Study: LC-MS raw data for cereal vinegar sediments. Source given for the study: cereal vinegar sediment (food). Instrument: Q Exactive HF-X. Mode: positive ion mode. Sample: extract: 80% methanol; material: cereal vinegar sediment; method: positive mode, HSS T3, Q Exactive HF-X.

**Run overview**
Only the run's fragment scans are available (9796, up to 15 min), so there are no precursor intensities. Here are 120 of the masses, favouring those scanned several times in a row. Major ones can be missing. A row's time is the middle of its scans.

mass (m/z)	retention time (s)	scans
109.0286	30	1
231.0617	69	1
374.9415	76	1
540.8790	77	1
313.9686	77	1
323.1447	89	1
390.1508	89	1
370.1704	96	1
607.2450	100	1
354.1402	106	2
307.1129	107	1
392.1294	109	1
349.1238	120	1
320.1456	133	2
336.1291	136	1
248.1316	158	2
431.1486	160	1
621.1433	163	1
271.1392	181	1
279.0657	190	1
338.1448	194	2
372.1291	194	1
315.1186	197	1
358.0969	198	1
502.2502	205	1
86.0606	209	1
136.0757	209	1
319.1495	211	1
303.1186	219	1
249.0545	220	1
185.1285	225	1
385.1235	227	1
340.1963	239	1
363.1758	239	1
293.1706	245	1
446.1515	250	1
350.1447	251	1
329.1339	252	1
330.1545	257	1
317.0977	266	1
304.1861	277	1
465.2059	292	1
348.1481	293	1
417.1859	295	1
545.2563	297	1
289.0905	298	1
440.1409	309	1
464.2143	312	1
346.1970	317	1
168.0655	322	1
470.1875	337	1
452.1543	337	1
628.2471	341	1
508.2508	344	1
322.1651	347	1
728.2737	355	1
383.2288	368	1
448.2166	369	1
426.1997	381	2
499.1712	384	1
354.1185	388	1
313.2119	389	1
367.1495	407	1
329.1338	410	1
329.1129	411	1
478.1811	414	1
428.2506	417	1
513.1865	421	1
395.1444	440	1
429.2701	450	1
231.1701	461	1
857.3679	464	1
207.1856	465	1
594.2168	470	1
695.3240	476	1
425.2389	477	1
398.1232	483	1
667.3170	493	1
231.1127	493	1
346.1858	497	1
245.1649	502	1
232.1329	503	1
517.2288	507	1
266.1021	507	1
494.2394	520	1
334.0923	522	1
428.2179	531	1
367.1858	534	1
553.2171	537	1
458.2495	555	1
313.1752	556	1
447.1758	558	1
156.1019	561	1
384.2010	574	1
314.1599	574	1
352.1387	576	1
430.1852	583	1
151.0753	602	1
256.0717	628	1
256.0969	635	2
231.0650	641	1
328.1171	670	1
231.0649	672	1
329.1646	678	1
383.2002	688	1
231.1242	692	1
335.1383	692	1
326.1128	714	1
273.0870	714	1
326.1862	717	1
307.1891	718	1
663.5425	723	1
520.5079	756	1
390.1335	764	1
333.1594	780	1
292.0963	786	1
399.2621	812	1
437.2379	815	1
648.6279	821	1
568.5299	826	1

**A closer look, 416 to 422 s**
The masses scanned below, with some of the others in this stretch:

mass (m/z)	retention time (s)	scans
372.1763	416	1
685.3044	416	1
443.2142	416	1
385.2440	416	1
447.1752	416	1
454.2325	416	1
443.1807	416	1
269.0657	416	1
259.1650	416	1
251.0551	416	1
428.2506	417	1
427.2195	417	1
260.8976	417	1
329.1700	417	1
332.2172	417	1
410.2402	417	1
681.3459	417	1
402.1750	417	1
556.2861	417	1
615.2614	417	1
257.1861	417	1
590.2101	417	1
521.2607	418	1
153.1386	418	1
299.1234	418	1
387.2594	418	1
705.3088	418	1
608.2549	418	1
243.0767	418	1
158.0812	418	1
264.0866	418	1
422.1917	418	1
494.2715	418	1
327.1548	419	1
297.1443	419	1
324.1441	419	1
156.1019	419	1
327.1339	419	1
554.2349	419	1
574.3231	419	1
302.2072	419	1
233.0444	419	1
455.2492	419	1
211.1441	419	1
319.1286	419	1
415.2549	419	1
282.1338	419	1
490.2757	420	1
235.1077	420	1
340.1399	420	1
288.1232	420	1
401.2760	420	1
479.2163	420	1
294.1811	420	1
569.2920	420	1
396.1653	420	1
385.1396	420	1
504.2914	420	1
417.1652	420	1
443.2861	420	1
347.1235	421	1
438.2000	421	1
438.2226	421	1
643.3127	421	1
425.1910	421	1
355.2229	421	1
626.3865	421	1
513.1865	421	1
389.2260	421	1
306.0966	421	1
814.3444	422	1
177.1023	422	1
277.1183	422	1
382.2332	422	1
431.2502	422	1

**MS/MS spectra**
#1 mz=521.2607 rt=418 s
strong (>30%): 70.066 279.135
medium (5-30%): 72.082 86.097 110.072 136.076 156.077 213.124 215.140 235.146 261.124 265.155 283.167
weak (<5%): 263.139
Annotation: C25H37N4O8+; most likely C25H36N4O8 as [M+H]+. No structure assigned.
Annotated peaks: 283.167 C14H23N2O4+; 279.135 C14H19N2O4+; 265.155 C14H21N2O3+; 261.124 C14H17N2O3+; 235.146 C13H19N2O2+; 215.140 C10H19N2O3+; 213.124 C10H17N2O3+; 156.077 C6H10N3O2+; 136.076 C8H10NO+; 110.072 C5H8N3+; 86.097 C5H12N+; 72.082 C4H10N+; 70.066 C4H8N+

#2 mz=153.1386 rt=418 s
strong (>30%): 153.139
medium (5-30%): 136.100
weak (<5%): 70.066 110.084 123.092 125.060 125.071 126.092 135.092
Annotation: Ion formula C9H17N2+; adduct and structure open.

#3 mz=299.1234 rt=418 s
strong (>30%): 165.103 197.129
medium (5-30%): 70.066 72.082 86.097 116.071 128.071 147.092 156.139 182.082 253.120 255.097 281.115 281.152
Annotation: Ion formula C13H19N2O6+; adduct and structure open.
Annotated peaks: 281.115 C13H17N2O5+; 253.120 C12H17N2O4+; 197.129 C10H17N2O2+; 182.082 C9H12NO3+; 165.103 C9H13N2O+; 147.092 C9H11N2+; 128.071 C6H10NO2+; 116.071 C5H10NO2+; 86.097 C5H12N+; 72.082 C4H10N+; 70.066 C4H8N+

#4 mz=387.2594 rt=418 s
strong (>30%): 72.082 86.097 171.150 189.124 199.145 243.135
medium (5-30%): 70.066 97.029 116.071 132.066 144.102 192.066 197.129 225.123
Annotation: Small ions: 171.150 C9H19N2O+, 144.102 C7H14NO2+, 132.066 C5H10NO3+, 116.071 C5H10NO2+, 97.029 C5H5O2+, 86.097 C5H12N+, 72.082 C4H10N+, 70.066 C4H8N+. Often a marker: 86.097 (leucine or isoleucine immonium), 70.066 (proline immonium); isomers are possible. Tentative formulas, best first: C18H35N4O5+ 0.20. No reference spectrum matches.

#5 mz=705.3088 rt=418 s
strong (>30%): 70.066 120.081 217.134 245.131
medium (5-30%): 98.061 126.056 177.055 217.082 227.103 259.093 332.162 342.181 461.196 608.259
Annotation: Small ions: 126.056 C6H8NO2+, 120.081 C8H10N+, 98.061 C5H8NO+, 70.066 C4H8N+. Often a marker: 120.081 (phenylalanine immonium), 70.066 (proline immonium); isomers are possible. Formula: undetermined. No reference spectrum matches.

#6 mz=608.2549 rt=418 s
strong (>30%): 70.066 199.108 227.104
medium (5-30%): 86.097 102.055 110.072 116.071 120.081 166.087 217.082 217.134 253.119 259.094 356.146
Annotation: C27H38N5O11+; most likely C27H37N5O11 as [M+H]+. No structure assigned. Class: Polypeptides.
Annotated peaks: 356.146 C15H22N3O7+; 259.094 C10H15N2O6+; 253.119 C12H17N2O4+; 227.104 C10H15N2O4+; 217.134 C13H17N2O+; 217.082 C8H13N2O5+; 199.108 C9H15N2O3+; 166.087 C9H12NO2+; 120.081 C8H10N+; 116.071 C5H10NO2+; 110.072 C5H8N3+; 102.055 C4H8NO2+; 86.097 C5H12N+; 70.066 C4H8N+

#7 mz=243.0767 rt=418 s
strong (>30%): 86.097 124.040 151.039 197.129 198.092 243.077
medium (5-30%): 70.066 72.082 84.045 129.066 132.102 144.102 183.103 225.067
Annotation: Losses from the precursor: H2O to 225.067. Small ions: 132.102 C6H14NO2+, 124.040 C6H6NO2+, 86.097 C5H12N+, 84.045 C4H6NO+, 72.082 C4H10N+, 70.066 C4H8N+. Often a marker: 86.097 (leucine or isoleucine immonium), 84.045 (glutamate or glutamine fragment), 70.066 (proline immonium); isomers are possible. Formula: undetermined. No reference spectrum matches.

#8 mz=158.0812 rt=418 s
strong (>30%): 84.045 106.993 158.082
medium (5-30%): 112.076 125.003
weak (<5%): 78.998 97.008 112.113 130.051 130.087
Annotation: Ion formula C7H12NO3+; adduct and structure open.
Annotated peaks: 158.082 C7H12NO3+ precursor; 130.087 C6H12NO2+; 112.076 C6H10NO+; 84.045 C4H6NO+
Candidates, with the chance of each: 0.15 ethyl (2R)-5-hydroxy-3,4-dihydro-2H-pyrrole-2-carboxylate, CCOC(=O)C1CCC(=O)N1 as [M+H]+; 0.09 4-amino-5-ethoxy-5-oxopentanoic acid, CCOC(=O)C(N)CCC(=O)O as [M+H-H2O]+; 0.04 Poly(gamma-ethyl L-glutamate), CCOC(=O)CCC(N)C(=O)O as [M+H-H2O]+; 0.72 other

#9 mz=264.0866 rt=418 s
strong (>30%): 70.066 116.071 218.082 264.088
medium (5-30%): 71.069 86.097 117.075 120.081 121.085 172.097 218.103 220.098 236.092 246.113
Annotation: Ion formula C13H14NO5+; adduct and structure open.
Annotated peaks: 264.088 C13H14NO5+ precursor; 236.092 C12H14NO4+; 220.098 C12H14NO3+; 218.082 C12H12NO3+; 120.081 C8H10N+; 116.071 C5H10NO2+; 70.066 C4H8N+

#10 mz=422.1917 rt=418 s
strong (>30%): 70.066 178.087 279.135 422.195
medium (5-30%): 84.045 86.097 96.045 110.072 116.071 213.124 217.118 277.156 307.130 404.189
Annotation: C20H28N3O7+; most likely C20H27N3O7 as [M+H]+. No structure assigned.
Annotated peaks: 422.195 C20H28N3O7+ precursor; 307.130 C15H19N2O5+; 279.135 C14H19N2O4+; 277.156 C15H21N2O3+; 213.124 C10H17N2O3+; 178.087 C10H12NO2+; 116.071 C5H10NO2+; 110.072 C5H8N3+; 96.045 C5H6NO+; 86.097 C5H12N+; 84.045 C4H6NO+; 70.066 C4H8N+

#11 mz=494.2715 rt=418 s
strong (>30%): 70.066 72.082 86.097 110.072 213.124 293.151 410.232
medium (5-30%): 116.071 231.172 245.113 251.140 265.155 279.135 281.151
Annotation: Small ions: 116.071 C5H10NO2+, 110.072 C5H8N3+, 86.097 C5H12N+, 72.082 C4H10N+, 70.066 C4H8N+. Often a marker: 110.072 (histidine immonium), 86.097 (leucine or isoleucine immonium), 70.066 (proline immonium); isomers are possible. Formula: undetermined. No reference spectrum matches.

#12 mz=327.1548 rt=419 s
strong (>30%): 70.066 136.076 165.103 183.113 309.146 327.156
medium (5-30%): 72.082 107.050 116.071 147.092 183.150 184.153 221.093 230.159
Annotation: C15H23N2O6+; most likely C15H22N2O6 as [M+H]+. No structure assigned.
Annotated peaks: 327.156 C15H23N2O6+ precursor; 309.146 C15H21N2O5+; 221.093 C11H13N2O3+; 183.150 C10H19N2O+; 183.113 C9H15N2O2+; 165.103 C9H13N2O+; 147.092 C9H11N2+; 136.076 C8H10NO+; 116.071 C5H10NO2+; 107.050 C7H7O+; 72.082 C4H10N+; 70.066 C4H8N+

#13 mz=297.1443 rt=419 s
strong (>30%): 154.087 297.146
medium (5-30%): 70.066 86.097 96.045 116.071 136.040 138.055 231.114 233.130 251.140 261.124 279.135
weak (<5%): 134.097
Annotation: C14H21N2O5+; most likely C14H20N2O5 as [M+H]+. No structure assigned.
Annotated peaks: 297.146 C14H21N2O5+ precursor; 279.135 C14H19N2O4+; 261.124 C14H17N2O3+; 251.140 C13H19N2O3+; 233.130 C13H17N2O2+; 231.114 C13H15N2O2+; 154.087 C8H12NO2+; 138.055 C7H8NO2+; 136.040 C7H6NO2+; 134.097 C9H12N+; 116.071 C5H10NO2+; 96.045 C5H6NO+; 86.097 C5H12N+; 70.066 C4H8N+

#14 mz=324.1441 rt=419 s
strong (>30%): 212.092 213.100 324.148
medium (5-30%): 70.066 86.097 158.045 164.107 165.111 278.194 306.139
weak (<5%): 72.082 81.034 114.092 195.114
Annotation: Tentative composition C16H22NO6+.
Annotated peaks: 324.148 C16H22NO6+ precursor; 213.100 C10H15NO4+•; 212.092 C10H14NO4+; 164.107 C10H14NO+; 158.045 C6H8NO4+; 86.097 C5H12N+; 81.034 C5H5O+; 72.082 C4H10N+; 70.066 C4H8N+

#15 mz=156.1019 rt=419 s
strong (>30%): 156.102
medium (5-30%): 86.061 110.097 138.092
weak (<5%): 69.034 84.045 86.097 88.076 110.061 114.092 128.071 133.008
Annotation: Ion formula C8H14NO2+; adduct and structure open.
Annotated peaks: 156.102 C8H14NO2+ precursor; 138.092 C8H12NO+; 110.097 C7H12N+; 86.061 C4H8NO+; 69.034 C4H5O+

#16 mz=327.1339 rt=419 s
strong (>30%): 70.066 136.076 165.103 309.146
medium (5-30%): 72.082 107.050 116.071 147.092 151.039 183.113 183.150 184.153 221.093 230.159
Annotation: Tentative formulas, best first: C18H19N2O4+ 0.55. The first would be C18H18N2O4 as [M+H]+. Under C18H19N2O4+: assigned ions: 221.093 C11H13N2O3+, 165.103 C9H13N2O+, 151.039 C8H7O3+, 147.092 C9H11N2+, 136.076 C8H10NO+, 116.071 C5H10NO2+, 107.050 C7H7O+, 72.082 C4H10N+, 70.066 C4H8N+. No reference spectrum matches.

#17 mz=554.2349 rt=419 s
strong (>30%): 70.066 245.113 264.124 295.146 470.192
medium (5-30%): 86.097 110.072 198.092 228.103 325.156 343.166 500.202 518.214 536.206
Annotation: C25H36N3O11+; most likely C25H35N3O11 as [M+H]+. No structure assigned. Class: Carboxylic acids and derivatives.
Annotated peaks: 518.214 C25H32N3O9+; 500.202 C22H32N2O11+•; 470.192 C21H30N2O10+•; 343.166 C19H23N2O4+; 325.156 C19H21N2O3+; 295.146 C18H19N2O2+; 264.124 C14H18NO4+; 228.103 C14H14NO2+; 198.092 C13H12NO+; 110.072 C5H8N3+; 86.097 C5H12N+; 70.066 C4H8N+

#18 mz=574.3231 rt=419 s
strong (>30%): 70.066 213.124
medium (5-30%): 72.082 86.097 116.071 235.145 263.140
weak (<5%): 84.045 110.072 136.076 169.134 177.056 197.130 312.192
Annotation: Ion formula C29H44N5O7+; adduct and structure open. Class: Polypeptides.
Annotated peaks: 263.140 C14H19N2O3+; 235.145 C13H19N2O2+; 213.124 C10H17N2O3+; 197.130 C10H17N2O2+; 136.076 C8H10NO+; 116.071 C5H10NO2+; 86.097 C5H12N+; 72.082 C4H10N+; 70.066 C4H8N+

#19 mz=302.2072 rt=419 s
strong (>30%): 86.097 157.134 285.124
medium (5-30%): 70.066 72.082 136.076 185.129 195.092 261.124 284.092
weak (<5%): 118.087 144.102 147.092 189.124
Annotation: Tentative composition C14H28N3O4+. A better scan would help confirm this.
Annotated peaks: 189.124 C8H17N2O3+; 185.129 C9H17N2O2+; 157.134 C8H17N2O+; 144.102 C7H14NO2+; 136.076 C8H10NO+; 118.087 C5H12NO2+; 86.097 C5H12N+; 72.082 C4H10N+; 70.066 C4H8N+
Candidates for C14H27N3O4 [M+H]+, with the chance of each: 0.11 Ala-Val-Leu, CC(C)CC(NC(=O)C(NC(=O)C(C)N)C(C)C)C(=O)O; 0.10 Gly-Ile-Ile, CCC(C)C(NC(=O)C(NC(=O)CN)C(C)CC)C(=O)O; 0.04 Ala-Val-Ile, CCC(C)C(NC(=O)C(NC(=O)C(C)N)C(C)C)C(=O)O; 0.75 other

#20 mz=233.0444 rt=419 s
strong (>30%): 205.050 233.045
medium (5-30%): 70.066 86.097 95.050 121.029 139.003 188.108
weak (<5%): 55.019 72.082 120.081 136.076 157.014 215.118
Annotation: Losses from the precursor: CO to 205.050. Small ions: 157.014 C6H5O5+, 95.050 C6H7O+, 72.082 C4H10N+, 70.066 C4H8N+, 55.019 C3H3O+. Often a marker: 70.066 (proline immonium); isomers are possible. Formula: undetermined. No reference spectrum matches.

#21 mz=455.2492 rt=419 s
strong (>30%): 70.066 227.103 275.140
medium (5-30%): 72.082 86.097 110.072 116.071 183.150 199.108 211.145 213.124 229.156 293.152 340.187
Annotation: C21H35N4O7+; most likely C21H34N4O7 as [M+H]+. No structure assigned. Class: Polypeptides.
Annotated peaks: 340.187 C16H26N3O5+; 275.140 C15H19N2O3+; 229.156 C11H21N2O3+; 227.103 C10H15N2O4+; 213.124 C10H17N2O3+; 211.145 C11H19N2O2+; 199.108 C9H15N2O3+; 183.150 C10H19N2O+; 116.071 C5H10NO2+; 110.072 C5H8N3+; 86.097 C5H12N+; 72.082 C4H10N+; 70.066 C4H8N+

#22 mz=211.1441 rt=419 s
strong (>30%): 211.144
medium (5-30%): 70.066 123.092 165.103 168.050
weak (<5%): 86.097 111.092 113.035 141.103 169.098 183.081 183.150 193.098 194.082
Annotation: C11H19N2O2+; most likely C11H18N2O2 as [M+H]+. No structure assigned.
Annotated peaks: 211.144 C11H19N2O2+ precursor; 183.150 C10H19N2O+; 169.098 C8H13N2O2+; 165.103 C9H13N2O+; 141.103 C7H13N2O+; 123.092 C7H11N2+; 113.035 C4H5N2O2+; 111.092 C6H11N2+; 86.097 C5H12N+; 70.066 C4H8N+

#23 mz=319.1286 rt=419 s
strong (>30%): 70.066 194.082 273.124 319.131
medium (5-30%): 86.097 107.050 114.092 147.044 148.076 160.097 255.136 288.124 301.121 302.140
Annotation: C16H19N2O5+; most likely C16H18N2O5 as [M+H]+. No structure assigned.
Annotated peaks: 319.131 C16H19N2O5+ precursor; 273.124 C15H17N2O3+; 194.082 C10H12NO3+; 160.097 C7H14NO3+; 148.076 C9H10NO+; 147.044 C9H7O2+; 114.092 C6H12NO+; 107.050 C7H7O+; 86.097 C5H12N+; 70.066 C4H8N+

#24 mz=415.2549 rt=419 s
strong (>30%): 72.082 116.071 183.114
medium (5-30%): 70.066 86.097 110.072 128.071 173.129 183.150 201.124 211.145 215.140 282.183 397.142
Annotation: C19H35N4O6+; most likely C19H34N4O6 as [M+H]+. No structure assigned.
Annotated peaks: 282.183 C14H24N3O3+; 215.140 C10H19N2O3+; 211.145 C11H19N2O2+; 201.124 C9H17N2O3+; 183.150 C10H19N2O+; 183.114 C9H15N2O2+; 173.129 C8H17N2O2+; 128.071 C6H10NO2+; 116.071 C5H10NO2+; 110.072 C5H8N3+; 86.097 C5H12N+; 72.082 C4H10N+; 70.066 C4H8N+

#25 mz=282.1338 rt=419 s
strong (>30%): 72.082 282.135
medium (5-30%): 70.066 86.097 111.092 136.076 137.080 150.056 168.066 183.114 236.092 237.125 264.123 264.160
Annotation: C14H20NO5+; most likely C14H19NO5 as [M+H]+. No structure assigned.
Annotated peaks: 282.135 C14H20NO5+ precursor; 236.092 C12H14NO4+; 168.066 C8H10NO3+; 150.056 C8H8NO2+; 136.076 C8H10NO+; 86.097 C5H12N+; 72.082 C4H10N+; 70.066 C4H8N+

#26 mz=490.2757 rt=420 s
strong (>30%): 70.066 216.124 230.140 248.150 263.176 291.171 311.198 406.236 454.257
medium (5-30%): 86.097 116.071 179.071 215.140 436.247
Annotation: C22H40N3O9+; most likely C22H39N3O9 as [M+H]+. No structure assigned. Class: Carboxylic acids and derivatives.
Annotated peaks: 454.257 C22H36N3O7+; 436.247 C22H34N3O6+; 406.236 C21H32N3O5+; 311.198 C16H27N2O4+; 263.176 C15H23N2O2+; 248.150 C11H22NO5+; 230.140 C11H20NO4+; 216.124 C10H18NO4+; 215.140 C10H19N2O3+; 179.071 C10H11O3+; 116.071 C5H10NO2+; 86.097 C5H12N+; 70.066 C4H8N+

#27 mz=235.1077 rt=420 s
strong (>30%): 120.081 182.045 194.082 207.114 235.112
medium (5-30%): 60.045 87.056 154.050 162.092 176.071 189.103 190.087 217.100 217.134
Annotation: Ion formula C12H15N2O3+; adduct and structure open. Class: Carboxylic acids and derivatives.
Annotated peaks: 207.114 C11H15N2O2+; 194.082 C10H12NO3+; 190.087 C11H12NO2+; 189.103 C11H13N2O+; 176.071 C10H10NO2+; 162.092 C10H12NO+; 154.050 C7H8NO3+; 120.081 C8H10N+; 87.056 C3H7N2O+; 60.045 C2H6NO+

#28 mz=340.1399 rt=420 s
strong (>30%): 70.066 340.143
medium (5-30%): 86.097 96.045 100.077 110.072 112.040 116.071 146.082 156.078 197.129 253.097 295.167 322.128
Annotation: Small ions: 146.082 C6H12NO3+, 116.071 C5H10NO2+, 112.040 C5H6NO2+, 110.072 C5H8N3+, 100.077 C5H10NO+, 96.045 C5H6NO+, 86.097 C5H12N+, 70.066 C4H8N+. Often a marker: 110.072 (histidine immonium), 86.097 (leucine or isoleucine immonium), 70.066 (proline immonium); isomers are possible. Formula: undetermined. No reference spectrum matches.

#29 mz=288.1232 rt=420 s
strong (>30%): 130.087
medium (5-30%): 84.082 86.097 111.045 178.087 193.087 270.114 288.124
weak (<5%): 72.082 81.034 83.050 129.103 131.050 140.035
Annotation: Tentative composition C16H18NO4+.
Annotated peaks: 288.124 C16H18NO4+ precursor; 270.114 C16H16NO3+; 193.087 C11H13O3+; 178.087 C10H12NO2+; 130.087 C6H12NO2+; 111.045 C6H7O2+; 86.097 C5H12N+; 84.082 C5H10N+; 72.082 C4H10N+

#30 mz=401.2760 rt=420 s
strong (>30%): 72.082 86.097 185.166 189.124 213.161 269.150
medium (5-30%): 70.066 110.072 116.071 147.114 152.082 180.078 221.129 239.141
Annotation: C19H37N4O5+; most likely C19H36N4O5 as [M+H]+. No structure assigned. Class: Polypeptides.
Annotated peaks: 269.150 C13H21N2O4+; 239.141 C12H19N2O3+; 213.161 C11H21N2O2+; 189.124 C8H17N2O3+; 185.166 C10H21N2O+; 180.078 C8H10N3O2+; 152.082 C7H10N3O+; 147.114 C6H15N2O2+; 116.071 C5H10NO2+; 110.072 C5H8N3+; 86.097 C5H12N+; 72.082 C4H10N+; 70.066 C4H8N+

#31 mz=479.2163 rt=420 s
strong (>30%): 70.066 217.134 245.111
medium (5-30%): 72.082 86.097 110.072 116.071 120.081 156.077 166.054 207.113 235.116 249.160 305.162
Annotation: Small ions: 156.077 C6H10N3O2+, 120.081 C8H10N+, 116.071 C5H10NO2+, 110.072 C5H8N3+, 86.097 C5H12N+, 72.082 C4H10N+, 70.066 C4H8N+. Often a marker: 110.072 (histidine immonium), 86.097 (leucine or isoleucine immonium), 70.066 (proline immonium); isomers are possible. Tentative formulas, best first: C19H35N4O8S+ 0.12. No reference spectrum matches.

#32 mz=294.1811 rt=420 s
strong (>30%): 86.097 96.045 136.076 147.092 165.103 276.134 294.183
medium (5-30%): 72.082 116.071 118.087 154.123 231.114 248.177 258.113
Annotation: Losses from the precursor: CH2O2 to 248.177. Small ions: 165.103 C9H13N2O+, 154.123 C9H16NO+, 147.092 C9H11N2+, 136.076 C8H10NO+, 118.087 C5H12NO2+, 116.071 C5H10NO2+, 96.045 C5H6NO+, 86.097 C5H12N+, 72.082 C4H10N+. Often a marker: 136.076 (tyrosine immonium), 86.097 (leucine or isoleucine immonium); isomers are possible. Formula: undetermined. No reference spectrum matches.

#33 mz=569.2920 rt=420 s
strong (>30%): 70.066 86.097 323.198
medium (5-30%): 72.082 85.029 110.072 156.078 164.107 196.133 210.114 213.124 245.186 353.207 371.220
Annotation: Small ions: 156.078 C6H10N3O2+, 110.072 C5H8N3+, 86.097 C5H12N+, 85.029 C4H5O2+, 72.082 C4H10N+, 70.066 C4H8N+. Often a marker: 110.072 (histidine immonium), 86.097 (leucine or isoleucine immonium), 70.066 (proline immonium); isomers are possible. Formula: undetermined. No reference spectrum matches.

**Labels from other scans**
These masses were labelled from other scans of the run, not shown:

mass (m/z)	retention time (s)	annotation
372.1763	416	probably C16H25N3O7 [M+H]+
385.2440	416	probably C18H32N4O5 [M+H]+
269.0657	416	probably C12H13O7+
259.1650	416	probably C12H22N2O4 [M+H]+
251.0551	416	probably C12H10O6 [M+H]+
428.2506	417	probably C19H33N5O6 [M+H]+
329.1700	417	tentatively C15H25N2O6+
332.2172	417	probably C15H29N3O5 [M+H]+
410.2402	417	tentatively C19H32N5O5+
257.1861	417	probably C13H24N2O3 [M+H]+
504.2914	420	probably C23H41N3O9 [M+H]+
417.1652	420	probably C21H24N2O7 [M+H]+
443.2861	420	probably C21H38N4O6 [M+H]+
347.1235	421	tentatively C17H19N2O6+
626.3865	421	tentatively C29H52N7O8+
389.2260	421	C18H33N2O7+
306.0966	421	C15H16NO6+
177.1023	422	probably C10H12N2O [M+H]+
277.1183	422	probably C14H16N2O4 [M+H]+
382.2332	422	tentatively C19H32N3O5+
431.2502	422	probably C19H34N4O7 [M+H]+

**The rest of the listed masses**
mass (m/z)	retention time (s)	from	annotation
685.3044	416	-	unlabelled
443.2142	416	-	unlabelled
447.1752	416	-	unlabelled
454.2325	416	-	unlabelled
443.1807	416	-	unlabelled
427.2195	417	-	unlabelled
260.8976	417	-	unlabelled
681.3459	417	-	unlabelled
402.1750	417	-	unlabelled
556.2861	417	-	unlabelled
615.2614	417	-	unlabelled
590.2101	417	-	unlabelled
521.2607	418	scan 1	probably C25H36N4O8 [M+H]+
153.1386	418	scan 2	probably C9H17N2+
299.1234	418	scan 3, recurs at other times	C13H19N2O6+ (perhaps background, or a peak's tail)
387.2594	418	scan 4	unlabelled
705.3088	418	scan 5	unlabelled
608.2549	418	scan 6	probably C27H37N5O11 [M+H]+
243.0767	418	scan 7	unlabelled
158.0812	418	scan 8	C7H12NO3+
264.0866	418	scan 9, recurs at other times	C13H14NO5+ (perhaps background, or a peak's tail)
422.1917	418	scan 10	probably C20H27N3O7 [M+H]+
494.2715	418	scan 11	unlabelled
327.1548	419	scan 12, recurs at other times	probably C15H22N2O6 [M+H]+ (perhaps background, or a peak's tail)
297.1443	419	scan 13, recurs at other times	probably C14H20N2O5 [M+H]+ (perhaps background, or a peak's tail)
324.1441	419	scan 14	tentatively C16H22NO6+
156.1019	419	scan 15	C8H14NO2+
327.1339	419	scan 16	unlabelled
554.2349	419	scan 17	probably C25H35N3O11 [M+H]+
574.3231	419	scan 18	C29H44N5O7+
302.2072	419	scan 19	tentatively C14H28N3O4+
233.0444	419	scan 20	unlabelled
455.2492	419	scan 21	probably C21H34N4O7 [M+H]+
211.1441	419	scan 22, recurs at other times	probably C11H18N2O2 [M+H]+ (perhaps background, or a peak's tail)
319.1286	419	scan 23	probably C16H18N2O5 [M+H]+
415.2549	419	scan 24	probably C19H34N4O6 [M+H]+
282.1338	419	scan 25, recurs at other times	probably C14H19NO5 [M+H]+ (perhaps background, or a peak's tail)
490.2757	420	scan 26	probably C22H39N3O9 [M+H]+
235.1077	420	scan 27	C12H15N2O3+
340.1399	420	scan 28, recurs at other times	unlabelled (perhaps background, or a peak's tail)
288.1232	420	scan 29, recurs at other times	tentatively C16H18NO4+ (perhaps background, or a peak's tail)
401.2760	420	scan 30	probably C19H36N4O5 [M+H]+
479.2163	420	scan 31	unlabelled
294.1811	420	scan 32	unlabelled
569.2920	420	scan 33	unlabelled
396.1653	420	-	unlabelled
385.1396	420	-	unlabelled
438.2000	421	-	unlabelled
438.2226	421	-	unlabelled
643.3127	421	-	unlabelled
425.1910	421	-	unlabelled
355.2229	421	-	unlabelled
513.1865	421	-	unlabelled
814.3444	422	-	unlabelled